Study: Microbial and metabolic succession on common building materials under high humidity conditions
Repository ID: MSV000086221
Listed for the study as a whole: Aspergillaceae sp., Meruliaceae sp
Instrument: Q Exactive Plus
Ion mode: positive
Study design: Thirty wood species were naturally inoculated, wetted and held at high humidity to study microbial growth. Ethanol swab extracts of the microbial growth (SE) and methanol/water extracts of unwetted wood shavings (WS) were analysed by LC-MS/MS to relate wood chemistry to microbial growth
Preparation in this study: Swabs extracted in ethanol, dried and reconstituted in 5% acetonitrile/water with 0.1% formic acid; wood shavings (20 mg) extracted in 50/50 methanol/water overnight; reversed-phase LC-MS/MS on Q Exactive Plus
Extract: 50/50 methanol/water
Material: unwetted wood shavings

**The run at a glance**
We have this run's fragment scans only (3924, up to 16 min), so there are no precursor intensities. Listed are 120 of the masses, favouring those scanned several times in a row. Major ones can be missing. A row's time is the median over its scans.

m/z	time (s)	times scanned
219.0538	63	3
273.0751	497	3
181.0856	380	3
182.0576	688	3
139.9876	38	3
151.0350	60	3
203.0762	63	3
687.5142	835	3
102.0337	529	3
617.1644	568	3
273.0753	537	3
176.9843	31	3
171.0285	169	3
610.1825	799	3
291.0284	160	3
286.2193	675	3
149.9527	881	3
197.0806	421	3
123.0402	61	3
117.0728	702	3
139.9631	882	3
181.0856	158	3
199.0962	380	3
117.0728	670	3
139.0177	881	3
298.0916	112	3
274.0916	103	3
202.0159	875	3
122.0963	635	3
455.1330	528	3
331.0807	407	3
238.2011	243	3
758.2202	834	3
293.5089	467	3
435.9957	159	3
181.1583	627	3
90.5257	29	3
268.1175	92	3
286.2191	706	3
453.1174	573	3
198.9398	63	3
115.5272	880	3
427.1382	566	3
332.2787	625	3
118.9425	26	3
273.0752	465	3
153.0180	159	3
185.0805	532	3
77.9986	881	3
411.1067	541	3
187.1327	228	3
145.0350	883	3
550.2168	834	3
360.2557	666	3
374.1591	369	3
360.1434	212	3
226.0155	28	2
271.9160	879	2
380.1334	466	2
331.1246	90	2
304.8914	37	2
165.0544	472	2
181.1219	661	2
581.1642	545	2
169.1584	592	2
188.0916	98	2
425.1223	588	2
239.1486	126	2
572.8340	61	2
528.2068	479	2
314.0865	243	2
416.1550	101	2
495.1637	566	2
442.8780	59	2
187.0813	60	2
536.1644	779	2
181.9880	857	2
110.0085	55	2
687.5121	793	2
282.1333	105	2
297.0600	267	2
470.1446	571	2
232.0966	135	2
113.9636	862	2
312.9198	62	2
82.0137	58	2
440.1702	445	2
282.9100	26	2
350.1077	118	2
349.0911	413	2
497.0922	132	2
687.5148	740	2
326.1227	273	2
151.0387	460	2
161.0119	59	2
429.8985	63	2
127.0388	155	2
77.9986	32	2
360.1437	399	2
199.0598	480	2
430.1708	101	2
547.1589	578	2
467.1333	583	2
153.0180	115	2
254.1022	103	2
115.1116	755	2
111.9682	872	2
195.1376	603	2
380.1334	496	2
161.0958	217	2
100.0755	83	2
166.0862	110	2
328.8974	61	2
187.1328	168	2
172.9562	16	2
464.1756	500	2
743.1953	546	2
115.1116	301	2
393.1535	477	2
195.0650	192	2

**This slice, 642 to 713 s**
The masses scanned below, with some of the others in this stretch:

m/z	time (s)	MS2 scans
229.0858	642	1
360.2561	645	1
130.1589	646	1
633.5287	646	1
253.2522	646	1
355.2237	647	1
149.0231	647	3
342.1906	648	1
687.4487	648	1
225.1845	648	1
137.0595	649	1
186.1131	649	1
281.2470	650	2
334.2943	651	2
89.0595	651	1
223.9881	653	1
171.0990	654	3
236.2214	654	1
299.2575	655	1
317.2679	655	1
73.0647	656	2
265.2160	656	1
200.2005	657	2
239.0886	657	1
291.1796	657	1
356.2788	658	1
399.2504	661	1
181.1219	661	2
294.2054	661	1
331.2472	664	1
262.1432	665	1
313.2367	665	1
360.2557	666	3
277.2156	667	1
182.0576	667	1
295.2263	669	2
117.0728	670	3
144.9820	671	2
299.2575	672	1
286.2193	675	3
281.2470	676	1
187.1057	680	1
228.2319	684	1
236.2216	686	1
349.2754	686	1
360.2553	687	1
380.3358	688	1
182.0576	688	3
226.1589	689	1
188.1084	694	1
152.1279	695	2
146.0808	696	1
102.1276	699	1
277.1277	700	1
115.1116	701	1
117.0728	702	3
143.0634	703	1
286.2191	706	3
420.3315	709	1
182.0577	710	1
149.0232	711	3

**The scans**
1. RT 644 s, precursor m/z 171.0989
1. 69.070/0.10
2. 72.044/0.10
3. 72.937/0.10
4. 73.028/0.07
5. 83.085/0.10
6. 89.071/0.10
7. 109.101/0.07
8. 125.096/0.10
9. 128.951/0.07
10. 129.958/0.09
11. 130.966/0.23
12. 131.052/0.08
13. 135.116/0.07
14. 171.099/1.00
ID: Ion formula C7H16NaO3+; adduct and structure open. This ion alone may not settle the call.

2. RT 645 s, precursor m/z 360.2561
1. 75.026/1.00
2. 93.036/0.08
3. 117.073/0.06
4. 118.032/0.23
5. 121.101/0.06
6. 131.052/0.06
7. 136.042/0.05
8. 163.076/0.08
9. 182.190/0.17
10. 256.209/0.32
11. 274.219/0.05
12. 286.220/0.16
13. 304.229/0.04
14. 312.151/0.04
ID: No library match. Formula candidates: C19H38NO3S+ 0.86. Top candidate: [M+H]+ of C19H37NO3S. Under C19H38NO3S+: fragments: 304.229 C16H34NO2S+, 286.220 C16H32NOS+, 274.219 C15H32NOS+, 256.209 C15H30NS+, 182.190 C12H24N+, 163.076 C10H11O2+, 136.042 C4H10NO2S+, 131.052 C6H11OS+, 121.101 C9H13+, 118.032 C4H8NOS+, 117.073 C6H13S+, 93.036 C3H9OS+, 75.026 C3H7S+.

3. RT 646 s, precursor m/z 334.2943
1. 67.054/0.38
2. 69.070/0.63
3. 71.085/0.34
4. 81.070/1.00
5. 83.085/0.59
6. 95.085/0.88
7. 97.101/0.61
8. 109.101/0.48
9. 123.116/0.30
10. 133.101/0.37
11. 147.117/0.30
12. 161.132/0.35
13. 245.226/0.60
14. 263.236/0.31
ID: Likely 9,10-Dihydroxystearic acid, CCCCCCCCC(O)C(O)CCCCCCCC(=O)O or a close isomer (C18H36O4, [M+NH4]+). Confidence 0.89.
Peaks: m/z 67.054 C5H7+; m/z 69.070 C5H9+; m/z 71.085 C5H11+; m/z 81.070 C6H9+; m/z 83.085 C6H11+; m/z 95.085 C7H11+; m/z 97.101 C7H13+; m/z 109.101 C8H13+; m/z 123.116 C9H15+; m/z 133.101 C10H13+; m/z 147.117 C11H15+; m/z 161.132 C12H17+; m/z 245.226 C18H29+; m/z 263.236 C18H31O+
Candidates for C18H36O4 [M+NH4]+, with the chance of each: 9,10-Dihydroxystearic acid, CCCCCCCCC(O)C(O)CCCCCCCC(=O)O 0.48; 9,18-dihydroxyoctadecanoic acid, O=C(O)CCCCCCCC(O)CCCCCCCCCO 0.05; 10,11-dihydroxy stearic acid, CCCCCCCC(O)C(O)CCCCCCCCC(=O)O 0.04; 10,18-dihydroxyoctadecanoic acid, O=C(O)CCCCCCCCC(O)CCCCCCCCO 0.04; 8,10-dihydroxyoctadecanoic acid, CCCCCCCCC(O)CC(O)CCCCCCC(=O)O 0.03; not listed 0.36

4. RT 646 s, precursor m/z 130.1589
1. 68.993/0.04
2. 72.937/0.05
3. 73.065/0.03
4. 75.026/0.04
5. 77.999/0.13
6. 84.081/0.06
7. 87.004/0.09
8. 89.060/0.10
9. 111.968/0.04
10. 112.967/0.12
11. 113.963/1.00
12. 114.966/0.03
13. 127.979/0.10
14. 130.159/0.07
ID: Best ion formula, uncertain: C8H20N+. May be an in-source fragment. Some main peaks are unassigned, so the spectrum may be mixed.

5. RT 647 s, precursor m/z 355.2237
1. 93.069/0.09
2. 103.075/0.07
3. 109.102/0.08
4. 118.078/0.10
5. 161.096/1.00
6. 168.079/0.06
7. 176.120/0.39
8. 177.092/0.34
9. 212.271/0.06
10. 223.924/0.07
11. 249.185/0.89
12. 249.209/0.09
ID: Appears at about the same time as scan 3, and the two masses fit one molecule, C18H36O4, as [M+NH4]+ there and [M+K]+ here. Going by this scan only: Ion C16H36O6P+, likely [M+H]+ of C16H35O6P; structure open. This scan alone may not settle the call. Confidence 0.80.
Peaks: m/z 93.069 C7H9+; m/z 103.075 C5H11O2+; m/z 109.102 C8H13+; m/z 161.096 C11H13O+; m/z 176.120 C12H16O+•; m/z 177.092 C11H13O2+; m/z 249.185 C16H25O2+
Candidates for C16H35O6P [M+H]+, with the chance of each: CCCCOCCOP(=O)(OCCCC)OCCOCCCC (in silico) 0.12; not listed 0.88

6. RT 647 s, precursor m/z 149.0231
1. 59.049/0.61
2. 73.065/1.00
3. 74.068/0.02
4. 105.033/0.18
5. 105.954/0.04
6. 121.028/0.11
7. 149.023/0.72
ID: Ion formula C8H5O3+; adduct and structure open. May be an in-source fragment. Some main peaks are unassigned, so the spectrum may be mixed.

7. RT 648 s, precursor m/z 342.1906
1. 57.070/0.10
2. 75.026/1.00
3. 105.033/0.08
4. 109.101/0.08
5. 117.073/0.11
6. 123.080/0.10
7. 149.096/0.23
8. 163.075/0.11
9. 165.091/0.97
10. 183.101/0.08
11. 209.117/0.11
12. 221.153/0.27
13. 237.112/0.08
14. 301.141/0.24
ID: Best ion formula, uncertain: C17H28NO6+. The call may need more than this one scan. Confidence 0.63.
Peaks: m/z 57.070 C4H9+; m/z 105.033 C7H5O+; m/z 109.101 C8H13+; m/z 123.080 C8H11O+; m/z 149.096 C10H13O+; m/z 163.075 C10H11O2+; m/z 165.091 C10H13O2+; m/z 183.101 C10H15O3+; m/z 209.117 C12H17O3+; m/z 221.153 C14H21O2+; m/z 237.112 C13H17O4+

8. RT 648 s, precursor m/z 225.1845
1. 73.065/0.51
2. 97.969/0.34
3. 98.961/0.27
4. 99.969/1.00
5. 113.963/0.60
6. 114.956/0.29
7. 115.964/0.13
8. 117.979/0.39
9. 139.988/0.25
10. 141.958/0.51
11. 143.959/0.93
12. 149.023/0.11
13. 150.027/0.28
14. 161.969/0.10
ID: Best ion formula, uncertain: C14H25O2+. This ion alone may not settle the call. Some main peaks are unassigned, so the spectrum may be mixed.

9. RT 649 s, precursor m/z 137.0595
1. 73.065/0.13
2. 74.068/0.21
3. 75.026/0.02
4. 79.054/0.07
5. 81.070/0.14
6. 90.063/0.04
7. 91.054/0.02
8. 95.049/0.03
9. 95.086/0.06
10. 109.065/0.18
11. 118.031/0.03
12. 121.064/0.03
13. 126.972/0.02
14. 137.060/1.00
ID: Ion formula C8H9O2+; adduct and structure open.

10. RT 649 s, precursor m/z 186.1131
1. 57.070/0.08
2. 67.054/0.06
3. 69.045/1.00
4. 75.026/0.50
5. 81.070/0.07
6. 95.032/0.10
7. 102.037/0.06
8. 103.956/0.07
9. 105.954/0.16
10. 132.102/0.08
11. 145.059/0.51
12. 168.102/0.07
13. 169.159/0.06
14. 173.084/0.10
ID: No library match. No confident formula. Low-mass fragments fit 132.102 C6H14NO2+, 81.070 C6H9+, 67.054 C5H7+, 57.070 C4H9+.

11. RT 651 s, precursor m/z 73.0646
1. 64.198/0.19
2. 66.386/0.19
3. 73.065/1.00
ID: Best ion formula, uncertain: C4H9O+. This scan alone may not settle the call.

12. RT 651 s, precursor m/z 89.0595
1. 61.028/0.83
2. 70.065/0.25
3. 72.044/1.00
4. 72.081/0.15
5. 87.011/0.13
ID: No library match. No confident formula. Precursor loses C2H4 to 61.028. Low-mass fragments fit 61.028 C2H5O2+.

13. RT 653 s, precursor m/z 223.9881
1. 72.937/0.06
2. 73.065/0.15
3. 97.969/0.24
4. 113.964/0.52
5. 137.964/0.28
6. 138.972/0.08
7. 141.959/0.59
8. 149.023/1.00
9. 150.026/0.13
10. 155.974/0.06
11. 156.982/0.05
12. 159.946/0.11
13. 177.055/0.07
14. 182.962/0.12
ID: Likely inorganic or metal-containing ion. Confidence 0.80.

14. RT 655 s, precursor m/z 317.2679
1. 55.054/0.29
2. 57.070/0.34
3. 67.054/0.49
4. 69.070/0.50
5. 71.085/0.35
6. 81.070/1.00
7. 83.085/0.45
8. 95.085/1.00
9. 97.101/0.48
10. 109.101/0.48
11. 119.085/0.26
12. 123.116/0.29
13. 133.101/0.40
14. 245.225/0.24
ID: Appears at about the same time as scan 3, and the two masses fit one molecule, C18H36O4, as [M+NH4]+ there and [M+H]+ here. Likely 9,10-Dihydroxystearic acid, CCCCCCCCC(O)C(O)CCCCCCCC(=O)O or a close isomer (C18H36O4, [M+H]+). Confidence 0.83.
Peaks: m/z 55.054 C4H7+; m/z 57.070 C4H9+; m/z 67.054 C5H7+; m/z 69.070 C5H9+; m/z 71.085 C5H11+; m/z 81.070 C6H9+; m/z 83.085 C6H11+; m/z 95.085 C7H11+; m/z 97.101 C7H13+; m/z 109.101 C8H13+; m/z 119.085 C9H11+; m/z 123.116 C9H15+; m/z 133.101 C10H13+; m/z 245.225 C18H29+

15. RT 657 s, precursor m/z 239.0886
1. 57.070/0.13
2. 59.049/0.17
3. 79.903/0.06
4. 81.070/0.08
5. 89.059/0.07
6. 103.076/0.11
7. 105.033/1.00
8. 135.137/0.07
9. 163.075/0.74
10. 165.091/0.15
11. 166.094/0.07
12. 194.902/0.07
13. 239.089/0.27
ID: Tentatively Lactone G (AA-DEG), O=C1CCCCC(=O)OCCOCCO1 (C10H16O5, [M+Na]+). This ion alone may not settle the call. Confidence 0.63.
Peaks: m/z 57.070 C4H9+; m/z 59.049 C3H7O+; m/z 81.070 C6H9+; m/z 89.059 C4H9O2+; m/z 103.076 C5H11O2+; m/z 105.033 C7H5O+; m/z 163.075 C10H11O2+; m/z 165.091 C10H13O2+; m/z 239.089 C10H16NaO5+ (precursor)

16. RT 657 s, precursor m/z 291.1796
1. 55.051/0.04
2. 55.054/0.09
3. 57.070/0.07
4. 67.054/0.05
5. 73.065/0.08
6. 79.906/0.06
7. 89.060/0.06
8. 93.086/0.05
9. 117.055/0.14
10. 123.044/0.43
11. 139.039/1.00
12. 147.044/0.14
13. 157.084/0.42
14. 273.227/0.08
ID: Best ion formula, uncertain: C14H27O6+. Confidence 0.80.
Peaks: m/z 55.054 C4H7+; m/z 57.070 C4H9+; m/z 67.054 C5H7+; m/z 73.065 C4H9O+; m/z 89.060 C4H9O2+; m/z 117.055 C5H9O3+; m/z 123.044 C7H7O2+; m/z 139.039 C7H7O3+; m/z 147.044 C9H7O2+

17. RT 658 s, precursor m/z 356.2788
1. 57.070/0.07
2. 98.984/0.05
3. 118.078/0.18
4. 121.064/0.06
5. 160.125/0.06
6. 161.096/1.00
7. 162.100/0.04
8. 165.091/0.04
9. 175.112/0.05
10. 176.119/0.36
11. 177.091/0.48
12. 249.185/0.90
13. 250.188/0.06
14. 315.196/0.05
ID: Tentatively 1,4-bis(2-tert-butylperoxypropan-2-yl)benzene, CC(C)(C)OOC(C)(C)c1ccc(C(C)(C)OOC(C)(C)C)cc1 (C20H34O4, [M+NH4]+). Confidence 0.57.
Peaks: m/z 57.070 C4H9+; m/z 118.078 C9H10+•; m/z 121.064 C8H9O+; m/z 161.096 C11H13O+; m/z 175.112 C12H15O+; m/z 176.119 C12H16O+•; m/z 177.091 C11H13O2+
Candidates for C20H34O4 [M+NH4]+, with the chance of each: 1,4-bis(2-tert-butylperoxypropan-2-yl)benzene, CC(C)(C)OOC(C)(C)c1ccc(C(C)(C)OOC(C)(C)C)cc1 0.57; not listed 0.43

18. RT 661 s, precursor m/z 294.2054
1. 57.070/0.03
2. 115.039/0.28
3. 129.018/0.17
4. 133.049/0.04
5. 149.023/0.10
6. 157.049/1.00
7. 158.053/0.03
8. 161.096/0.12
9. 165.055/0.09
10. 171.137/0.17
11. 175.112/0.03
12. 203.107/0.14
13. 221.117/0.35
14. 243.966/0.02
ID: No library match. No confident formula. Low-mass fragments fit 115.039 C5H7O3+.

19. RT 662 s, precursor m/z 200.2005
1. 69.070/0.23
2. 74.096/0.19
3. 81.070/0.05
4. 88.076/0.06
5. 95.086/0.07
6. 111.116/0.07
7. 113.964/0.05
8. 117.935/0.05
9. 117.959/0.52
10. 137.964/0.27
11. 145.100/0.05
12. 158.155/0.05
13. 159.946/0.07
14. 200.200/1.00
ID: Ion C12H26NO+, likely [M+H]+ of C12H25NO; structure open.

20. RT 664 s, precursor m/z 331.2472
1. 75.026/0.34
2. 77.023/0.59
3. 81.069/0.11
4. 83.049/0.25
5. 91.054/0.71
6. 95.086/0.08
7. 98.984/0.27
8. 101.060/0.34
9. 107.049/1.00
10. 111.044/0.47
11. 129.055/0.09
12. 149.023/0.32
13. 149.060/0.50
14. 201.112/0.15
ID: Ion formula C18H35O5+; adduct and structure open. This ion alone may not settle the call. Confidence 0.91.
Peaks: m/z 77.023 C2H5O3+; m/z 81.069 C6H9+; m/z 83.049 C5H7O+; m/z 91.054 C7H7+; m/z 95.086 C7H11+; m/z 101.060 C5H9O2+; m/z 107.049 C7H7O+; m/z 111.044 C6H7O2+; m/z 129.055 C6H9O3+; m/z 149.060 C9H9O2+; m/z 201.112 C10H17O4+

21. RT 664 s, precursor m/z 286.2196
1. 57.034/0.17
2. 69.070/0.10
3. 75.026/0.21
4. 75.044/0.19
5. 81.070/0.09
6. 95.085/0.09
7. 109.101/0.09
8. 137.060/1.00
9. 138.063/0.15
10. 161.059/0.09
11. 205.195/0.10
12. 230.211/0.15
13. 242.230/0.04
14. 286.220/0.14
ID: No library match. No confident formula. Low-mass fragments fit 109.101 C8H13+, 95.085 C7H11+, 81.070 C6H9+, 75.044 C3H7O2+, 69.070 C5H9+, 57.034 C3H5O+.

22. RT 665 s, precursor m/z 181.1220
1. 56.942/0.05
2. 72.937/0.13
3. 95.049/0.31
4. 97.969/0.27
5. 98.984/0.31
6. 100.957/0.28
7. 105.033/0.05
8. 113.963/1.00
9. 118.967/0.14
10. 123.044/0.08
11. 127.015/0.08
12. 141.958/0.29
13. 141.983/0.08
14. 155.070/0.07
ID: Best ion formula, uncertain: C11H17O2+. The call may need more than this one scan. Some main peaks are unassigned, so the spectrum may be mixed.

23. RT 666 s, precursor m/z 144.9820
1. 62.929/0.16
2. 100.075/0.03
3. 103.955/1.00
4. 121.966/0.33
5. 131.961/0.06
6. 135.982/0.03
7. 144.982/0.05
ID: Likely inorganic or metal-containing ion. Confidence 0.80.

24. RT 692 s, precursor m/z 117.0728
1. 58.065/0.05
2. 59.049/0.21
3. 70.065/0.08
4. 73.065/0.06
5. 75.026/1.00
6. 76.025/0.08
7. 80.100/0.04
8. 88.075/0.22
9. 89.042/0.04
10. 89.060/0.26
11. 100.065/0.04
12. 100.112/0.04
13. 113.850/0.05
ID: Ion C6H13S+, likely [M+H]+ of C6H12S; structure open. This scan alone may not settle the call. Confidence 0.83.
Peaks: m/z 75.026 C3H7S+; m/z 89.042 C4H9S+

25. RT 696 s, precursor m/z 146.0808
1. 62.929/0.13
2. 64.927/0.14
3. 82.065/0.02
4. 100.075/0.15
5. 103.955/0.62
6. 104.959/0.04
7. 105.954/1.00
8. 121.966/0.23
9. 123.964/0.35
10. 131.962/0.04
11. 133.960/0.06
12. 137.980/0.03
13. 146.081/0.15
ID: Best ion formula, uncertain: C6H12NO3+. Some main peaks are unassigned, so the spectrum may be mixed.

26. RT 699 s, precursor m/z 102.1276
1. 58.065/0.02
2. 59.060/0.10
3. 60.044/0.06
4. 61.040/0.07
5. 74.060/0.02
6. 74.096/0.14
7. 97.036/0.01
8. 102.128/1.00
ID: [M+H]+ of C6H15N, probably Triethylamine, CCN(CC)CC.

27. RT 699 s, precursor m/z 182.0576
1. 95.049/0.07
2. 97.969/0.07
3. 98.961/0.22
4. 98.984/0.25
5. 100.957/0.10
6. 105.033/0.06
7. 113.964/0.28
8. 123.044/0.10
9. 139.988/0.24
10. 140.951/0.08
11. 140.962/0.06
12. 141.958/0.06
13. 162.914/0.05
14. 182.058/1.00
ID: Best ion formula, uncertain: C7H13KNO2+. This ion alone may not settle the call.

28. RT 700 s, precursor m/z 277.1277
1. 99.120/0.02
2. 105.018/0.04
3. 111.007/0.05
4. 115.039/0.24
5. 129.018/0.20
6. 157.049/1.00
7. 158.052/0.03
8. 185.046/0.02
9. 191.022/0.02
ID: Likely Triethyl citrate, CCOC(=O)CC(O)(CC(=O)OCC)C(=O)OCC or a close isomer (C12H20O7, [M+H]+). Confidence 0.80.
Peaks: m/z 105.018 C3H5O4+; m/z 111.007 C5H3O3+; m/z 115.039 C5H7O3+; m/z 129.018 C5H5O4+; m/z 157.049 C7H9O4+
Candidates for C12H20O7 [M+H]+, with the chance of each: Triethyl citrate, CCOC(=O)CC(O)(CC(=O)OCC)C(=O)OCC 0.46; not listed 0.54

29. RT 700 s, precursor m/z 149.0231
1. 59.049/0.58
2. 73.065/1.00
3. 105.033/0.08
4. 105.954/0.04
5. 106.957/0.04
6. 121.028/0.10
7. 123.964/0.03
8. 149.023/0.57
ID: Ion formula C8H5O3+; adduct and structure open. This scan alone may not settle the call. Some main peaks are unassigned, so the spectrum may be mixed.

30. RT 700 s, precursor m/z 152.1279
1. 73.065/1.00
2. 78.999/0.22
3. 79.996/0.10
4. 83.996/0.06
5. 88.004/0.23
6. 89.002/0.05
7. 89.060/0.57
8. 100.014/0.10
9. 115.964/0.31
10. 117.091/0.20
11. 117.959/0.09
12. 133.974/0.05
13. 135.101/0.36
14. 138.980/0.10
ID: Tentatively 2-(2-Ethoxyethoxy)ethanol, CCOCCOCCO (C6H14O3, [M+NH4]+). Confidence 0.67.
Peaks: m/z 73.065 C4H9O+; m/z 89.060 C4H9O2+; m/z 117.091 C6H13O2+; m/z 135.101 C6H15O3+
Candidates for C6H14O3 [M+NH4]+, with the chance of each: 2-(2-Ethoxyethoxy)ethanol, CCOCCOCCO 0.67; not listed 0.33

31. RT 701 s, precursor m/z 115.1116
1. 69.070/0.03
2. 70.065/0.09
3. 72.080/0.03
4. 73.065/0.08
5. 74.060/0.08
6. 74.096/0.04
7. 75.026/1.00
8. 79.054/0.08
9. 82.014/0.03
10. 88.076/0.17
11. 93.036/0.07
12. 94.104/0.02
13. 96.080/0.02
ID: Ion C7H15O+, likely [M+H]+ of C7H14O; structure open. Some main peaks are unassigned, so the spectrum may be mixed.

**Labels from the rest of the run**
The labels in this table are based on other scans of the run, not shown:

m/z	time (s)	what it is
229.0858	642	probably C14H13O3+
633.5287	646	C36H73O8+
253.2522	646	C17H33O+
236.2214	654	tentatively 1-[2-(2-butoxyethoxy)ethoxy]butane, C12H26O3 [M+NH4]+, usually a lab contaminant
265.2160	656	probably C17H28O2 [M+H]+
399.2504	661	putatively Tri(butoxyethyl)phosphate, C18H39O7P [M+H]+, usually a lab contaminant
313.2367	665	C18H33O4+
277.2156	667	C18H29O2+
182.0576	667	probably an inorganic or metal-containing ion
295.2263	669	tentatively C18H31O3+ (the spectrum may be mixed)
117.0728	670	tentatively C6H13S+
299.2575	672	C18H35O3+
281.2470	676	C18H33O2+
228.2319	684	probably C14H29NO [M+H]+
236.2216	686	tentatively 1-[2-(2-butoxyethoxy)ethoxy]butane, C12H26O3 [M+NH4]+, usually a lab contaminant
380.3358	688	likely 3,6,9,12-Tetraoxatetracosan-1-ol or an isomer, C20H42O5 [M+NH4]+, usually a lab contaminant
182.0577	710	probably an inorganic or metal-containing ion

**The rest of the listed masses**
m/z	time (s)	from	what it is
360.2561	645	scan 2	not assigned
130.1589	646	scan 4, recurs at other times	tentatively C8H20N+ (the spectrum may be mixed) (perhaps background, or a peak's tail)
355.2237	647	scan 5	probably C16H35O6P [M+H]+
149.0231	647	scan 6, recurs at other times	probably C8H5O3+ (the spectrum may be mixed) (perhaps background, or a peak's tail)
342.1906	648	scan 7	tentatively C17H28NO6+
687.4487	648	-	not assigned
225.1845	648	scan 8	tentatively C14H25O2+ (the spectrum may be mixed)
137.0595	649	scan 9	probably C8H9O2+
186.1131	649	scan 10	not assigned
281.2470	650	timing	probably [M+H-2H2O]+ of the molecule that gives 317.2679 (likely 9,10-Dihydroxystearic acid or an isomer)
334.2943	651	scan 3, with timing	probably [M+NH4]+ of the molecule that gives 317.2679 (likely 9,10-Dihydroxystearic acid or an isomer)
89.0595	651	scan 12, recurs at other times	not assigned (perhaps background, or a peak's tail)
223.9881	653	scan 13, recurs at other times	probably an inorganic or metal-containing ion (perhaps background, or a peak's tail)
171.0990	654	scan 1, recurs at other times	probably C7H16NaO3+ (perhaps background, or a peak's tail)
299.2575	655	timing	probably [M+H-H2O]+ of the molecule that gives 317.2679 (likely 9,10-Dihydroxystearic acid or an isomer)
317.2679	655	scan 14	likely 9,10-Dihydroxystearic acid or an isomer, C18H36O4 [M+H]+
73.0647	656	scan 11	tentatively C4H9O+
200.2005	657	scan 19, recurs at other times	probably C12H25NO [M+H]+ (perhaps background, or a peak's tail)
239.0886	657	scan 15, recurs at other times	tentatively Lactone G (AA-DEG), C10H16O5 [M+Na]+, usually a lab contaminant (perhaps background, or a peak's tail)
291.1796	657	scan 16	tentatively C14H27O6+
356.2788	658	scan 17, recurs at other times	tentatively 1,4-bis(2-tert-butylperoxypropan-2-yl)benzene, C20H34O4 [M+NH4]+, usually a lab contaminant (perhaps background, or a peak's tail)
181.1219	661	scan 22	tentatively C11H17O2+ (the spectrum may be mixed)
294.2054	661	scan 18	not assigned
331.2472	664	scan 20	probably C18H35O5+
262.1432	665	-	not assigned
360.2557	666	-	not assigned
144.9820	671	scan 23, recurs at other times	probably an inorganic or metal-containing ion (perhaps background, or a peak's tail)
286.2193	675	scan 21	not assigned
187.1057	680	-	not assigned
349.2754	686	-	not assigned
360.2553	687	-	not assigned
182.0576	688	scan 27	tentatively C7H13KNO2+
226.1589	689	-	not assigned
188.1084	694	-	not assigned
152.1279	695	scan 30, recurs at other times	tentatively 2-(2-Ethoxyethoxy)ethanol, C6H14O3 [M+NH4]+, usually a lab contaminant (perhaps background, or a peak's tail)
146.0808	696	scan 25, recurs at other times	tentatively C6H12NO3+ (the spectrum may be mixed) (perhaps background, or a peak's tail)
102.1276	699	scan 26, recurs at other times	likely Triethylamine, C6H15N [M+H]+, usually a lab contaminant (perhaps background, or a peak's tail)
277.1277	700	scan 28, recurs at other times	likely Triethyl citrate or an isomer, C12H20O7 [M+H]+, usually a lab contaminant (perhaps background, or a peak's tail)
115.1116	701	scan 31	probably C7H14O [M+H]+ (the spectrum may be mixed)
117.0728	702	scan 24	probably C6H12S [M+H]+
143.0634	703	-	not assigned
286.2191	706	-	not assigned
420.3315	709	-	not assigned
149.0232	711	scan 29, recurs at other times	probably C8H5O3+ (the spectrum may be mixed) (perhaps background, or a peak's tail)

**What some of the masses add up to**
- At 655 s, 4 masses probably come from one molecule, likely 9,10-Dihydroxystearic acid or an isomer (C18H36O4): 317.2679 [M+H]+, 334.2943 [M+NH4]+, 299.2575 [M+H-H2O]+ and 281.2470 [M+H-2H2O]+.